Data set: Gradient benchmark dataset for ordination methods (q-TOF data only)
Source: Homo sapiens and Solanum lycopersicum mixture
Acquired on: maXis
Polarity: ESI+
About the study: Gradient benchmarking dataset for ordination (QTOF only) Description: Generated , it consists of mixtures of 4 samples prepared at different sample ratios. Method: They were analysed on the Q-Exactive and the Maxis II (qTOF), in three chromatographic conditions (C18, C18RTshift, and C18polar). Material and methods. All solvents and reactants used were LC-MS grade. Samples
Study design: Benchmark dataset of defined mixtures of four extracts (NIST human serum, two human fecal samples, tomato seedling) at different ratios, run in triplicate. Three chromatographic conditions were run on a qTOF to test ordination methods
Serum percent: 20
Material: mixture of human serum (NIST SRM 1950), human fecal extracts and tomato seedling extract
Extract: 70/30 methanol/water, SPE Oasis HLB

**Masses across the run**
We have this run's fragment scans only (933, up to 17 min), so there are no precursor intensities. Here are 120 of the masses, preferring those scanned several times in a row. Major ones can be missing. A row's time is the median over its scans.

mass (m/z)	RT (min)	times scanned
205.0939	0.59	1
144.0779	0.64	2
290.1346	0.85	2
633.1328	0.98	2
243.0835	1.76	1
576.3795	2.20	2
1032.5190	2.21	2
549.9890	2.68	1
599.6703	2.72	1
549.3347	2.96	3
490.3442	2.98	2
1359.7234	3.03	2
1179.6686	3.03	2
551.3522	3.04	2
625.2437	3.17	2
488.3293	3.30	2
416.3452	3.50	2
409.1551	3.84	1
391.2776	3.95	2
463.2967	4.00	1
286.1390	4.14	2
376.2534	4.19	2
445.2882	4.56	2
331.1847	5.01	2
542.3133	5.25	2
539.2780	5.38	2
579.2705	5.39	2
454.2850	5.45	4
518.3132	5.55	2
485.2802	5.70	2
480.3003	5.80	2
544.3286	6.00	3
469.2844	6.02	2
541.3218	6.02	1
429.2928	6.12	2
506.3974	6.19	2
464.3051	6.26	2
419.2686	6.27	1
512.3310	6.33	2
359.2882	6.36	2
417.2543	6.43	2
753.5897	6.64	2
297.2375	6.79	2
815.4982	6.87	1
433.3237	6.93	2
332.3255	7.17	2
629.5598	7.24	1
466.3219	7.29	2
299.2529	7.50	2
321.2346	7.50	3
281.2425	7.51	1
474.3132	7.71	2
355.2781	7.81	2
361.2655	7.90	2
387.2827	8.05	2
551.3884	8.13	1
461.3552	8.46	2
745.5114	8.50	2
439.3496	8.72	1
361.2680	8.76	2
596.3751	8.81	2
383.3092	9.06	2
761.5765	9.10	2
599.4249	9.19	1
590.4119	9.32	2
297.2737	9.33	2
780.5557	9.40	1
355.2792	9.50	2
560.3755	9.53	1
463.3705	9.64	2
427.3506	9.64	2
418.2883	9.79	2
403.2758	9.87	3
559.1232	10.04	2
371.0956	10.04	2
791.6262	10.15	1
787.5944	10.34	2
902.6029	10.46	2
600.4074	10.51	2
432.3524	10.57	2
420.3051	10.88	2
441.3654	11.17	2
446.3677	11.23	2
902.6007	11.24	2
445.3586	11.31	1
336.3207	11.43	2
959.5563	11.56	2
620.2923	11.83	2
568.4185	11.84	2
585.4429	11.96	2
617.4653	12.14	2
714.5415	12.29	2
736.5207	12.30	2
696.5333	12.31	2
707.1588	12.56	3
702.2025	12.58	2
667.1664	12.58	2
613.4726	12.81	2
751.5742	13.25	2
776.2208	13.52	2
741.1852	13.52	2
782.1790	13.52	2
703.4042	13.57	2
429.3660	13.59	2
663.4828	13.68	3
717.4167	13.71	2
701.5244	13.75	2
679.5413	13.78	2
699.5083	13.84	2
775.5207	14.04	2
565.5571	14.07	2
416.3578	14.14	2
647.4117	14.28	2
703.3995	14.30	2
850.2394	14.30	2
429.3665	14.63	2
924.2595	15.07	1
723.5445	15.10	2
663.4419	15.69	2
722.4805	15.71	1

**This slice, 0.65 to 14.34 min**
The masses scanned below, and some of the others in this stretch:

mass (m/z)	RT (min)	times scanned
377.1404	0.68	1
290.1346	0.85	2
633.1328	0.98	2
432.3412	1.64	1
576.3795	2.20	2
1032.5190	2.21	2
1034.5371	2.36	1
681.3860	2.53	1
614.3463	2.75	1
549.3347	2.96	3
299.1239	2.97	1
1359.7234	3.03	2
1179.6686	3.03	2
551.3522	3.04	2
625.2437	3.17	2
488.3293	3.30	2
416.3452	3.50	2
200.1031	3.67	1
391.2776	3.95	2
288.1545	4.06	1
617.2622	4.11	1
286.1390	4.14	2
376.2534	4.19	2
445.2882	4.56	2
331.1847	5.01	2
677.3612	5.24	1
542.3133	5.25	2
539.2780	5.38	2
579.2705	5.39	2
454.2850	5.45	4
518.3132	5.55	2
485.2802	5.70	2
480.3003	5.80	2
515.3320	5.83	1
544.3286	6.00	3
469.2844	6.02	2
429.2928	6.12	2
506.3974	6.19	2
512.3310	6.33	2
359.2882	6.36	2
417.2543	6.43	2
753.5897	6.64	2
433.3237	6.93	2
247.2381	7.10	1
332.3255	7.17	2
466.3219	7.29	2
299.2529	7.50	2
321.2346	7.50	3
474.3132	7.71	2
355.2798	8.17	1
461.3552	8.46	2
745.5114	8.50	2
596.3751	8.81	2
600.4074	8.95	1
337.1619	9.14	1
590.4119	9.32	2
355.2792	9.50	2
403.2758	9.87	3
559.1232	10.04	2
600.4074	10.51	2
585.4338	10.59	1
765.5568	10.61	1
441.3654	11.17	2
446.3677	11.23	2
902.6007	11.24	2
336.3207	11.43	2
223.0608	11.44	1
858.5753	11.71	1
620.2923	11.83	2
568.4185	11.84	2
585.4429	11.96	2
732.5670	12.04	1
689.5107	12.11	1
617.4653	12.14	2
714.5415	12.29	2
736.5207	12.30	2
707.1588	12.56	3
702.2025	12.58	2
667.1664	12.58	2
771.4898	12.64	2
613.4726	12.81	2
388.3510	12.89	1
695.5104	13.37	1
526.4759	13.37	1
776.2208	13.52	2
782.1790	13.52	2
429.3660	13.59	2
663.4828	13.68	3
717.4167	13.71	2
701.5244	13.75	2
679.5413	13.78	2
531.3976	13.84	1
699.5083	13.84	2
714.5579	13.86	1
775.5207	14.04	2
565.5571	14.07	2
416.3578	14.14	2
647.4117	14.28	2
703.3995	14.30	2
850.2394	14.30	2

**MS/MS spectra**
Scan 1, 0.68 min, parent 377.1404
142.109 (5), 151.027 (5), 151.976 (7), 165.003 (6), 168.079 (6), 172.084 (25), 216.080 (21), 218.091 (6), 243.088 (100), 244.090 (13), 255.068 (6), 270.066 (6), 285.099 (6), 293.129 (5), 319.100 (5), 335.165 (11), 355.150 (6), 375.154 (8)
[M+H]+ of C17H20N4O6; a weak lead is Riboflavin, Cc1cc2nc3c(=O)[nH]c(=O)nc-3n(CC(O)C(O)C(O)CO)c2cc1C or something close to it. Confidence 0.56.
Possible structures for C17H20N4O6 [M+H]+ (probability):
Riboflavin, Cc1cc2nc3c(=O)[nH]c(=O)nc-3n(CC(O)C(O)C(O)CO)c2cc1C 0.34
none of these 0.66
Peaks:
319.100: C14H15N4O5+ (C3H6O lost)
285.099: C14H13N4O3+ (C3H8O3 lost)
218.091: C11H12N3O2+
216.080: C16H10N+

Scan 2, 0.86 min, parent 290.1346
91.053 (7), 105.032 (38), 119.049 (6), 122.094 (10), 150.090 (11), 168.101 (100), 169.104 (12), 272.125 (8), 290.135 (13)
Likely Benzoylecgonine, CN1C2CCC1C(C(=O)O)C(OC(=O)c1ccccc1)C2 (C16H19NO4, [M+H]+). Confidence 0.89. Likely class: Benzene and substituted derivatives.
Possible structures for C16H19NO4 [M+H]+ (probability):
Benzoylecgonine, CN1C2CCC1C(C(=O)O)C(OC(=O)c1ccccc1)C2 0.89
none of these 0.11
Peaks:
272.125: C16H18NO3+ (H2O lost)
168.101: C9H14NO2+ (*C1CC2CCC(C1C(=O)O)N2C)
150.090: C9H12NO+
122.094: C8H12N+
119.049: C8H7O+
105.032: C7H5O+ benzoyl
91.053: C7H7+

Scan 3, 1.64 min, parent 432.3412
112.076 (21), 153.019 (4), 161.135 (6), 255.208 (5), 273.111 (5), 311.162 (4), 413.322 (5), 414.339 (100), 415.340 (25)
[M+H]+ of C27H45NO3; a weak lead is CC1CNC2C(C)C3C(CC4C5CCC6CC(O)CCC6(C)C5CCC43C)OC2(O)C1 or something close to it. Confidence 0.51.
Possible structures for C27H45NO3 [M+H]+ (probability):
CC1CNC2C(C)C3C(CC4C5CCC6CC(O)CCC6(C)C5CCC43C)OC2(O)C1 0.18
CC1CNC2(CC1O)OC1CC3C4CCC5CC(O)CCC5(C)C4CCC3(C)C1C2C 0.06
Peimine, CC1CCC2N(C1)CC1C3CC4C(CC(O)C5CC(O)CCC54C)C3CCC1C2(C)O 0.03
none of these 0.73
Peaks:
414.339: C27H44NO2+ (H2O lost)
255.208: C19H27+
112.076: C6H10NO+

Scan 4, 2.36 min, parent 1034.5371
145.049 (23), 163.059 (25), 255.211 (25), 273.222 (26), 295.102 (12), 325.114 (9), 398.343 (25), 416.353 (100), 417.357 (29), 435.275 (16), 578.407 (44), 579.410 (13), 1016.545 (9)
Ion formula probably C50H82NO21+. What was isolated is the M+2 isotope of that ion. Confidence 0.62.

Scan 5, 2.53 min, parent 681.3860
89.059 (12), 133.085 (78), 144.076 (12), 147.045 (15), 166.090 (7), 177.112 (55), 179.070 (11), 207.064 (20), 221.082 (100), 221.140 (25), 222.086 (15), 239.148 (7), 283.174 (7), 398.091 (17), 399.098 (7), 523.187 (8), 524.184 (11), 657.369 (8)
Ion formula probably C36H57O12+. This ion alone may not settle the call. Confidence 0.58.
Peaks:
283.174: C12H27O7+
239.148: C10H23O6+
221.140: C10H21O5+
221.082: C12H13O4+
207.064: C11H11O4+
179.070: C10H11O3+
177.112: C8H17O4+
147.045: C9H7O2+
133.085: C6H13O3+
89.059: C4H9O2+

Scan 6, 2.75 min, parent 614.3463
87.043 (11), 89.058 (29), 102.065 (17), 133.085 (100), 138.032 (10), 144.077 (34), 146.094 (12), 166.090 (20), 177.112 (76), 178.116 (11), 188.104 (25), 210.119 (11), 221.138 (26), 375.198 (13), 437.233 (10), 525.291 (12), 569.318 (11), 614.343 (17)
Ion formula probably C33H53KNO7+. This ion alone may not settle the call. Confidence 0.62.
Peaks:
614.343: precursor
569.318: C32H50KO6+ (CH3NO lost)
87.043: C4H7O2+

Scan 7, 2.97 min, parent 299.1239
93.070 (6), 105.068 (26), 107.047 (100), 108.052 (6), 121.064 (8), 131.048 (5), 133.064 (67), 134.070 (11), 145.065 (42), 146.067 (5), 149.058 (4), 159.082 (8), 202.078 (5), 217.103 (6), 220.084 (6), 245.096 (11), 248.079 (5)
[M+H]+ of C18H18O4; probably Enterolactone, O=C1OCC(Cc2cccc(O)c2)C1Cc1cccc(O)c1 or a near isomer. Confidence 0.85.
Possible structures for C18H18O4 [M+H]+ (probability):
Enterolactone, O=C1OCC(Cc2cccc(O)c2)C1Cc1cccc(O)c1 0.41
none of these 0.59
Peaks:
245.096: C18H13O+ (3 H2O lost)
217.103: C17H13+
159.082: C11H11O+
149.058: C9H9O2+
145.065: C10H9O+
133.064: C9H9O+
131.048: C9H7O+
121.064: C8H9O+
107.047: C7H7O+
105.068: C8H9+
93.070: C7H9+

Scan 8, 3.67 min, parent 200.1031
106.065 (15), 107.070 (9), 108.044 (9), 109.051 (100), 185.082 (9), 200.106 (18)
Ion formula probably C8H14N3O3+. A better scan would help confirm this. Confidence 0.74.
Peaks:
108.044: C6H6NO+ (C2H8N2O2 lost)
107.070: C4H11O3+ (C4H3N3 lost)
106.065: C7H8N+ (CH6N2O3 lost)

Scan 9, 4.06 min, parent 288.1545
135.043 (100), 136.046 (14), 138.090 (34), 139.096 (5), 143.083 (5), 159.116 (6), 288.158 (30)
Ion formula probably C15H23NNaO3+. A better scan would help confirm this. Confidence 0.63.

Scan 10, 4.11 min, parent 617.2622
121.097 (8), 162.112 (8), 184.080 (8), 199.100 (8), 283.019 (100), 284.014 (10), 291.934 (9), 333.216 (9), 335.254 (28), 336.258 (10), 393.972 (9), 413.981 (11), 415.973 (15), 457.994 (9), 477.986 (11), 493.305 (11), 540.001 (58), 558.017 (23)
Ion C27H47NaO12P+, likely [M+Na]+ of C27H47O12P; structure open. Confidence 0.93.

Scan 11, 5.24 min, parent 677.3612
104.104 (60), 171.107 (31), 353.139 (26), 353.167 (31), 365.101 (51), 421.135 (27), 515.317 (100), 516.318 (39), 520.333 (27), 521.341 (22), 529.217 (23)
[2M+Na]+ of C20H25NO3; best candidate, uncertain: Retrofractamide A, CC(C)CNC(=O)C=CC=CCCC=Cc1ccc2c(c1)OCO2. Confidence 0.60. Likely class: Benzodioxoles. This ion alone may not settle the call.

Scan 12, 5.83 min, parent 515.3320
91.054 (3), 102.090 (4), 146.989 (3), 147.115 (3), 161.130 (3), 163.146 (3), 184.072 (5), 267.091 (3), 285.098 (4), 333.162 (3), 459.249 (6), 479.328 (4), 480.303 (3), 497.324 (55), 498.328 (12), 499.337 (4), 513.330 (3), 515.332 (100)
Ion formula probably C29H48NaO6+. A better scan would help confirm this. Confidence 0.71.
Peaks:
515.332: precursor
497.324: C29H46NaO5+ (H2O lost)

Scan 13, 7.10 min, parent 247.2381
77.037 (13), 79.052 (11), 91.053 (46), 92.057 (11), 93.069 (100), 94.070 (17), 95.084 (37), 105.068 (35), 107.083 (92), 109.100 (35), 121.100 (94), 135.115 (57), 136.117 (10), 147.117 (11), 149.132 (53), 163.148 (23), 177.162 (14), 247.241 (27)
Ion formula probably C16H32Na+. Confidence 0.82.

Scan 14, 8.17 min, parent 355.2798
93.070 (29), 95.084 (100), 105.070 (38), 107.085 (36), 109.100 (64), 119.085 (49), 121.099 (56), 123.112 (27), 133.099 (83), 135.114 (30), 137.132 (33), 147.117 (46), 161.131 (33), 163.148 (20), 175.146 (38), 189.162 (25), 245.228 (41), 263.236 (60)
Ion C21H39O4+, likely [M+H]+ of C21H38O4; structure open. Confidence 0.91.
Peaks:
263.236: C18H31O+ (C3H8O3 lost)
245.228: C18H29+
189.162: C14H21+
175.146: C13H19+
163.148: C12H19+
161.131: C12H17+
147.117: C11H15+
137.132: C10H17+
119.085: C9H11+
109.100: C8H13+
107.085: C8H11+
105.070: C8H9+
95.084: C7H11+
93.070: C7H9+

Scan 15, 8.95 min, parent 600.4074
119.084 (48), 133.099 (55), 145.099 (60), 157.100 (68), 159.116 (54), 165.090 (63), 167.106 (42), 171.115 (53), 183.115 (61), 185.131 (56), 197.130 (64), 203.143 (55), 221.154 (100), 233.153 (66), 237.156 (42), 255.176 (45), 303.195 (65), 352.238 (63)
Tentatively the lipid LPC 24:4 (C32H58NO7P, [M+H]+). A better scan would help confirm this. Confidence 0.60.
Peaks:
303.195: C19H27O3+
255.176: C18H23O+
233.153: C15H21O2+
221.154: C14H21O2+
203.143: C14H19O+
185.131: C14H17+
171.115: C13H15+
167.106: C10H15O2+
165.090: C10H13O2+
159.116: C12H15+
157.100: C12H13+
133.099: C10H13+
119.084: C9H11+

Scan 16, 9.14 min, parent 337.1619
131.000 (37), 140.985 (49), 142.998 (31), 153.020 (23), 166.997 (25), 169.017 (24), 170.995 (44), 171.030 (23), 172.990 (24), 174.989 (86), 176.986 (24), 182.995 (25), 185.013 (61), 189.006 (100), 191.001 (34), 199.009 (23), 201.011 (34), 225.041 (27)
Reads as metal adduct ion. Confidence 0.71.

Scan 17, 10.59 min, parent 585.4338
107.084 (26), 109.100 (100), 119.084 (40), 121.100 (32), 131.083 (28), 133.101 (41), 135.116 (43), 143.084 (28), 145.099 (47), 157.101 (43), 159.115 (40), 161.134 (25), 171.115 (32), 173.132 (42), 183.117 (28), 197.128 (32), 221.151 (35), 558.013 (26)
Ion C40H57O3+, likely [M+H]+ of C40H56O3; structure open. Confidence 0.80. Likely class: Prenol lipids.
Possible structures for C40H56O3 [M+H]+ (probability):
Antheraxanthin, CC(C=CC=C(C)C=CC1=C(C)CC(O)CC1(C)C)=CC=CC=C(C)C=CC=C(C)C=CC12OC1(C)CC(O)CC2(C)C 0.24
capsanthin, CC(C=CC=C(C)C=CC(=O)C1(C)CC(O)CC1(C)C)=CC=CC=C(C)C=CC=C(C)C=CC1=C(C)CC(O)CC1(C)C 0.21
CC(=O)CCCC(C)(C)C(=O)C=CC(C)=CC=CC(C)=CC=CC=C(C)C=CC=C(C)C=CC12OC1(C)CCCC2(C)C 0.04
none of these 0.51
Peaks:
183.117: C14H15+
173.132: C13H17+
161.134: C12H17+
159.115: C12H15+
157.101: C12H13+
145.099: C11H13+
143.084: C11H11+
135.116: C10H15+
133.101: C10H13+
121.100: C9H13+
119.084: C9H11+
109.100: C8H13+
107.084: C8H11+

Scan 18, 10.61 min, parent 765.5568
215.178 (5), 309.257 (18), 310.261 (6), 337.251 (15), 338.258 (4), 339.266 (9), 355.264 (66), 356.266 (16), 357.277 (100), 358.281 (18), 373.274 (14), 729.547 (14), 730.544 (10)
Ion formula probably C48H77O7+. Confidence 0.51.
Possible structures for C48H76O7 [M+H]+ (probability):
CC(CCC(=O)OC1CCC2(C)C(CCC3C2CC(O)C2(C)C(C(C)CCC(=O)O)CCC32)C1)C1CCC2C3CCC4CC(O)CCC4(C)C3CC(=O)C12C 0.15
none of these 0.85
Peaks:
729.547: C48H73O5+ (2 H2O lost)
373.274: C24H37O3+
357.277: C24H37O2+
355.264: C24H35O2+
339.266: C24H35O+
337.251: C24H33O+
309.257: C23H33+
215.178: C16H23+

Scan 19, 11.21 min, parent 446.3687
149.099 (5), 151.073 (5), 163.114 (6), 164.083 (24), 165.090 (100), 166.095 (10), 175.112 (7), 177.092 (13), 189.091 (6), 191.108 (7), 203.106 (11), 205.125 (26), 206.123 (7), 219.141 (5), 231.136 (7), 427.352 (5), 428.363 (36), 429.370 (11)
Ion formula probably C29H49O3+. What was isolated is the M+1 isotope of that ion. Confidence 0.69.

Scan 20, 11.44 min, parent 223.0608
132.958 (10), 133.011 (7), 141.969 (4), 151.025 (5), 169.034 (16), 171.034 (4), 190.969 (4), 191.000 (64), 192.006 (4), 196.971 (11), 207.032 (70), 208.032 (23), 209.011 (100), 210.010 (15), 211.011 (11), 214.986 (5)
The ion is C11H11O5+. May be an in-source fragment. Much of the strong signal is not assigned to this ion.

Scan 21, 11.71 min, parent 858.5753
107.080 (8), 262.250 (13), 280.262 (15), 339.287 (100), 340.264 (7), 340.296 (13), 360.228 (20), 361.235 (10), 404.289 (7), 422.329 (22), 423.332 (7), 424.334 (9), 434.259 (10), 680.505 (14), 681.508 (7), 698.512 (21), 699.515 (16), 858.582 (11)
Ion formula probably C46H85NO11P+. Confidence 0.68.
Possible structures for C46H84NO11P [M+H]+ (probability):
CCCCCCCCC=CCCCCCCCC(=O)OCC(COP(=O)(O)OCCNC(=O)CCCC(=O)O)OC(=O)CCCCCCCC=CCCCCCCCC 0.51
none of these 0.49
Peaks:
858.582: precursor
422.329: C25H44NO4+
404.289: C21H43NO4P+
361.235: C22H33O4+
339.287: C21H39O3+
280.262: C18H34NO+
262.250: C18H32N+

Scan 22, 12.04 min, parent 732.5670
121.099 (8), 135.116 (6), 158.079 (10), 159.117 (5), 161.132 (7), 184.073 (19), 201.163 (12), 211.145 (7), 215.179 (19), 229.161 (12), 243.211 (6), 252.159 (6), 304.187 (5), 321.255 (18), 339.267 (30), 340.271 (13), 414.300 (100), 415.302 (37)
Ion C44H78NO7+, likely [M+H]+ of C44H77NO7; structure open. Confidence 0.85.
Possible structures for C44H77NO7 [M+H]+ (probability):
CCCCCCC(O)CCCCCCCCCCC(=O)OC1CCC2(C)C(CCC3C2CC(O)C2(C)C(C(C)CCC(=O)NCC(=O)O)CCC32)C1 (in silico) 0.16
none of these 0.84
Peaks:
414.300: C26H40NO3+
339.267: C24H35O+
321.255: C24H33+
252.159: C14H22NO3+
243.211: C18H27+
229.161: C16H21O+
215.179: C16H23+
201.163: C15H21+
161.132: C12H17+
159.117: C12H15+
135.116: C10H15+

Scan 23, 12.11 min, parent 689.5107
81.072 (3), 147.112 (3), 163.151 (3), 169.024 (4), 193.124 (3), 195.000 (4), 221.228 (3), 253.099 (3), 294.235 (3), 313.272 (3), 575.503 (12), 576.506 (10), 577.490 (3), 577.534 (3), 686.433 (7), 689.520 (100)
Ion formula probably C38H74O8P+. A better scan would help confirm this. Confidence 0.68.
Possible structures for C38H73O8P [M+H]+ (probability):
CCCCCCCCC=CCCCCCCCC(=O)OC(COC(=O)CCCCCCCCCCCCCCC)COP(=O)(O)OC 0.20
CCCCCCCCCC=CCCCCCCCC(=O)OC(COC(=O)CCCCCCCCCCCCCC)COP(=O)(O)OC 0.03
CCCCCCC=CCCCCCCCC(=O)OC(COC(=O)CCCCCCCCCCCCCCCCC)COP(=O)(O)OC 0.03
CCCCCCCC=CCCCCCCCC(=O)OC(COC(=O)CCCCCCCCCCCCCCCC)COP(=O)(O)OC 0.03
CCCCCCCCC=CCCCCCCCCCCCC(=O)OC(COC(=O)CCCCCCCCCCC)COP(=O)(O)OC 0.03
none of these 0.68
Peaks:
577.490: C33H70O5P+
575.503: C37H67O4+
313.272: C19H37O3+
221.228: C16H29+
193.124: C12H17O2+

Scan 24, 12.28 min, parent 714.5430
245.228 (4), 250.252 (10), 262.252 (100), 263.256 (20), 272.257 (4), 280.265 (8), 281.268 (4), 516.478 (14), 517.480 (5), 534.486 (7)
Ion C40H76NO9+, likely [M+H]+ of C40H75NO9; structure open. Confidence 0.99. Likely class: Sphingolipids.
Peaks:
534.486: C34H64NO3+
516.478: C34H62NO2+
280.265: C18H34NO+
272.257: C16H34NO2+
262.252: C18H32N+
250.252: C17H32N+
245.228: C18H29+

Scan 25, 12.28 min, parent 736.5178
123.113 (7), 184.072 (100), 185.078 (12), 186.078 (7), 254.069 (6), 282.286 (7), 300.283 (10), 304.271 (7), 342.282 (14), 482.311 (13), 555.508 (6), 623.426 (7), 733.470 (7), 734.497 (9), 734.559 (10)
Appears at about the same time as scan 24, and the two masses fit one molecule, C40H75NO9, as [M+H]+ there and [M+Na]+ here. Without that clue: Tentatively the lipid PC 30:1;O2 (C38H74NO10P, [M+H]+). A better scan would help confirm this. Confidence 0.76.
Peaks:
623.426: C32H64O9P+
342.282: C23H36NO+
254.069: C11H12NO6+
184.072: C5H15NO4P+

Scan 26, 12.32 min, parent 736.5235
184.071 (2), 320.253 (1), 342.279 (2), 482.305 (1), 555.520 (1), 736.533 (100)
Elutes with scan 24, and the two masses fit one molecule, C40H75NO9, as [M+H]+ there and [M+Na]+ here. From this scan alone: Tentatively the lipid PC O-34:6 (C42H74NO7P, [M+H]+). A better scan would help confirm this. Confidence 0.57.
Peaks:
736.533: precursor
482.305: C26H45NO5P+
342.279: C23H36NO+
184.071: C5H15NO4P+

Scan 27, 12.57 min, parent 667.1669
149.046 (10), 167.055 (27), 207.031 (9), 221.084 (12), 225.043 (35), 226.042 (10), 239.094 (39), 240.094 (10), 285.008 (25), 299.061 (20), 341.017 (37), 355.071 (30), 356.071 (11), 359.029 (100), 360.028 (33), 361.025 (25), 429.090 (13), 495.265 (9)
Reads as siloxane background ion. Confidence 0.95.

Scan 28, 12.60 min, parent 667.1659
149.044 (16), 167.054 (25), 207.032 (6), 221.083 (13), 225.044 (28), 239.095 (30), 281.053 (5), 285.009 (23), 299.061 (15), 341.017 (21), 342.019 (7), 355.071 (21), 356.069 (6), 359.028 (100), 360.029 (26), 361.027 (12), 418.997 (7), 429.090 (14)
Reads as siloxane background ion. Confidence 0.95.

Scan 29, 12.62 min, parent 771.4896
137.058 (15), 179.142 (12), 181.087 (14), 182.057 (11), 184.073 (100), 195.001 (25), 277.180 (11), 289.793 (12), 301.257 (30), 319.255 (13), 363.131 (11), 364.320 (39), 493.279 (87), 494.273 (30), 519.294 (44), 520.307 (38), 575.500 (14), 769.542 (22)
Tentatively the lipid PS 34:5 (C40H68NO10P, [M+NH4]+). Confidence 0.68.
Peaks:
364.320: C23H42NO2+
184.073: C5H15NO4P+
182.057: C5H13NO4P+
179.142: C12H19O+

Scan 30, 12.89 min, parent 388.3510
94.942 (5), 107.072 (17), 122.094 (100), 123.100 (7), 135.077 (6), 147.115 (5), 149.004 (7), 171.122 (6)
Ion C24H47NNaO+, likely [M+Na]+ of C24H47NO; structure open. This ion alone may not settle the call. Confidence 0.77.
Peaks:
135.077: C7H12NaO+
122.094: C6H13NNa+

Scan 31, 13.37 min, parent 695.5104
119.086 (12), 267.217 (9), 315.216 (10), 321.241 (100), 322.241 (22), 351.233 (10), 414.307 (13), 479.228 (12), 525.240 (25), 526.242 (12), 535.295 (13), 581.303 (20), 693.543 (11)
Ion formula probably C40H71O9+. This ion alone may not settle the call.

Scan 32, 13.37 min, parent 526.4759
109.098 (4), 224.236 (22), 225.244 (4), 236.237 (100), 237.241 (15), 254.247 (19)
Ion formula probably C32H64NO4+. Confidence 0.82.
Peaks:
254.247: C16H32NO+
236.237: C16H30N+
224.236: C15H30N+

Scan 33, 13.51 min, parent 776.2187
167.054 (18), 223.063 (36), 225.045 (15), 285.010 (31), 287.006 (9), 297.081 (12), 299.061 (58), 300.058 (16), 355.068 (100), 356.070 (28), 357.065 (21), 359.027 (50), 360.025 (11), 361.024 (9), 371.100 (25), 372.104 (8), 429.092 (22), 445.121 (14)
Reads as siloxane background ion. Confidence 0.95.

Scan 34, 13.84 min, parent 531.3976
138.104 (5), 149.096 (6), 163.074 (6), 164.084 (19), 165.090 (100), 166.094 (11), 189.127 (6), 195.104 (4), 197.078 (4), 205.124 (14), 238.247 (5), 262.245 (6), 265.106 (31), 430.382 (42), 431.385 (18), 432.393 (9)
[M+H]+ of C33H54O5; probably vitamin e succinate, Cc1c(C)c2c(c(C)c1OC(=O)CCC(=O)O)CCC(C)(CCCC(C)CCCC(C)CCCC(C)C)O2 or a near isomer. Confidence 0.90. Likely class: Prenol lipids.
Peaks:
265.106: C14H17O5+
205.124: C13H17O2+
189.127: C13H17O+
165.090: C10H13O2+
163.074: C10H11O2+
149.096: C10H13O+

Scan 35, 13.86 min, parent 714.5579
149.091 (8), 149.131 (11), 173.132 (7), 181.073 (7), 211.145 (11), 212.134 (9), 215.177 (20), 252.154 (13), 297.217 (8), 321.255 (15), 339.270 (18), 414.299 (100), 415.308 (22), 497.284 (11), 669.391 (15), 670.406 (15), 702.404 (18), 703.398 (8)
Ion formula probably C40H76NO9+. A better scan would help confirm this. Confidence 0.83.
Peaks:
415.308: C23H43O6+
339.270: C24H35O+
321.255: C24H33+
173.132: C13H17+
149.131: C11H17+

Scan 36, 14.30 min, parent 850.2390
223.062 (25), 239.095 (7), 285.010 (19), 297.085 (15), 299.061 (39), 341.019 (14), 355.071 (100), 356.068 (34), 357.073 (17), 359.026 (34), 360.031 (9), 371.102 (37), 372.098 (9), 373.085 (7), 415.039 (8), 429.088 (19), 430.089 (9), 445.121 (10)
Reads as siloxane background ion. Confidence 0.95.

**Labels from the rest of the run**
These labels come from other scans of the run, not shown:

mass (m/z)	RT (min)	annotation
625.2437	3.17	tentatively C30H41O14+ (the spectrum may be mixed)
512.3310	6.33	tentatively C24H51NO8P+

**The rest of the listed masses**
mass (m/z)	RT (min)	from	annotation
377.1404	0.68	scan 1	tentatively Riboflavin or an isomer, C17H20N4O6 [M+H]+
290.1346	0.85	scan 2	likely Benzoylecgonine, C16H19NO4 [M+H]+
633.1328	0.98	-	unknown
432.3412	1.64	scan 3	tentatively CC1CNC2C(C)C3C(CC4C5CCC6CC(O)CCC6(C)C5CCC43C)OC2(O)C1 or an isomer, C27H45NO3 [M+H]+
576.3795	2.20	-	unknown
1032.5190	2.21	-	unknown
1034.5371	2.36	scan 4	perhaps an isotope peak of C50H82NO21+
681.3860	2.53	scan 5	tentatively C36H57O12+
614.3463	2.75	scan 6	tentatively C33H53KNO7+, in a PEG-type series, so probably a contaminant
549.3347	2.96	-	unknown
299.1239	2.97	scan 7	likely Enterolactone or an isomer, C18H18O4 [M+H]+
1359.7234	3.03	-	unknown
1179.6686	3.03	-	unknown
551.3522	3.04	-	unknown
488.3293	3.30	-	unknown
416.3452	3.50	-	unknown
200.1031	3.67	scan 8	tentatively C8H14N3O3+
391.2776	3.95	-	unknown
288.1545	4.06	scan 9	tentatively C15H23NNaO3+
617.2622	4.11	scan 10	probably C27H47O12P [M+Na]+
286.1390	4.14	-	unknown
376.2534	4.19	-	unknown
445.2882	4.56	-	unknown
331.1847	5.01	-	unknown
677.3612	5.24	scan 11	tentatively Retrofractamide A, C20H25NO3 [2M+Na]+
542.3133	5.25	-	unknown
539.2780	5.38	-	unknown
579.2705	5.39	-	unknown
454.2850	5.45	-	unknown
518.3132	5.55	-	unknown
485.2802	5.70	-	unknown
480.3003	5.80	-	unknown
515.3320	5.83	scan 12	tentatively C29H48NaO6+
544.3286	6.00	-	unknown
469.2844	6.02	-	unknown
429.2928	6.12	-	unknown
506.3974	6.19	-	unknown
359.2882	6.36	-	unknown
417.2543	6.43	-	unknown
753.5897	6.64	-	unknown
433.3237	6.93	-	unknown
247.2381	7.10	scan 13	tentatively C16H32Na+
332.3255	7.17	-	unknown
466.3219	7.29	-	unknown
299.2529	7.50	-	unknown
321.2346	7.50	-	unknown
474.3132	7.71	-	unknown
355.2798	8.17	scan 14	probably C21H38O4 [M+H]+
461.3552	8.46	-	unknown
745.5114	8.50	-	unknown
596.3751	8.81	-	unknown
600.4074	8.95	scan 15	tentatively LPC 24:4, C32H58NO7P [M+H]+
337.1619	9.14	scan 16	probably a metal adduct ion
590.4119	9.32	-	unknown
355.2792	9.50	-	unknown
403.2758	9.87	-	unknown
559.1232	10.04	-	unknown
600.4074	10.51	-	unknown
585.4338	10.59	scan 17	probably C40H56O3 [M+H]+
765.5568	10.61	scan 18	tentatively C48H77O7+
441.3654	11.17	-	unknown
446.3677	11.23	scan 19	perhaps an isotope peak of C29H49O3+
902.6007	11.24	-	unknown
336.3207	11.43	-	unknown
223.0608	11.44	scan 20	probably C11H11O5+ (the spectrum may be mixed)
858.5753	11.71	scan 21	tentatively C46H85NO11P+
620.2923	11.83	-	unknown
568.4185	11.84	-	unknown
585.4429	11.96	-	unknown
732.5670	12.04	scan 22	probably C44H77NO7 [M+H]+
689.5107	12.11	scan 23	tentatively C38H74O8P+
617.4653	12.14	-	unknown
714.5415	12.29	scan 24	probably C40H75NO9 [M+H]+
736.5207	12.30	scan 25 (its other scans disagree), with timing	tentatively PC 30:1;O2, C38H74NO10P [M+H]+, though it may just be [M+Na]+ of the molecule that gives 714.5415 (C40H75NO9)
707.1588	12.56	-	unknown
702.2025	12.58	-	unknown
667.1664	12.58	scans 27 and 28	probably a siloxane background ion
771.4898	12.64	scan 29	tentatively PS 34:5, C40H68NO10P [M+NH4]+
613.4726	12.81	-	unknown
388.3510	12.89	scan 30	probably C24H47NO [M+Na]+
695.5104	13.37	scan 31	tentatively C40H71O9+
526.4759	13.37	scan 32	tentatively C32H64NO4+
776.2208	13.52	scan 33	probably a siloxane background ion
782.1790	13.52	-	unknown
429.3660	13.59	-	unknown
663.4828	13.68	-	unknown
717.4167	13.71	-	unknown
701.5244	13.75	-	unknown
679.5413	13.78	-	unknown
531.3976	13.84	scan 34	likely vitamin e succinate or an isomer, C33H54O5 [M+H]+
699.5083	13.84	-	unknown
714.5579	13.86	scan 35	tentatively C40H76NO9+
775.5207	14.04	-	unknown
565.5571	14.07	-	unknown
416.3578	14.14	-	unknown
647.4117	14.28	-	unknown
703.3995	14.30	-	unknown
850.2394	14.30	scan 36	probably a siloxane background ion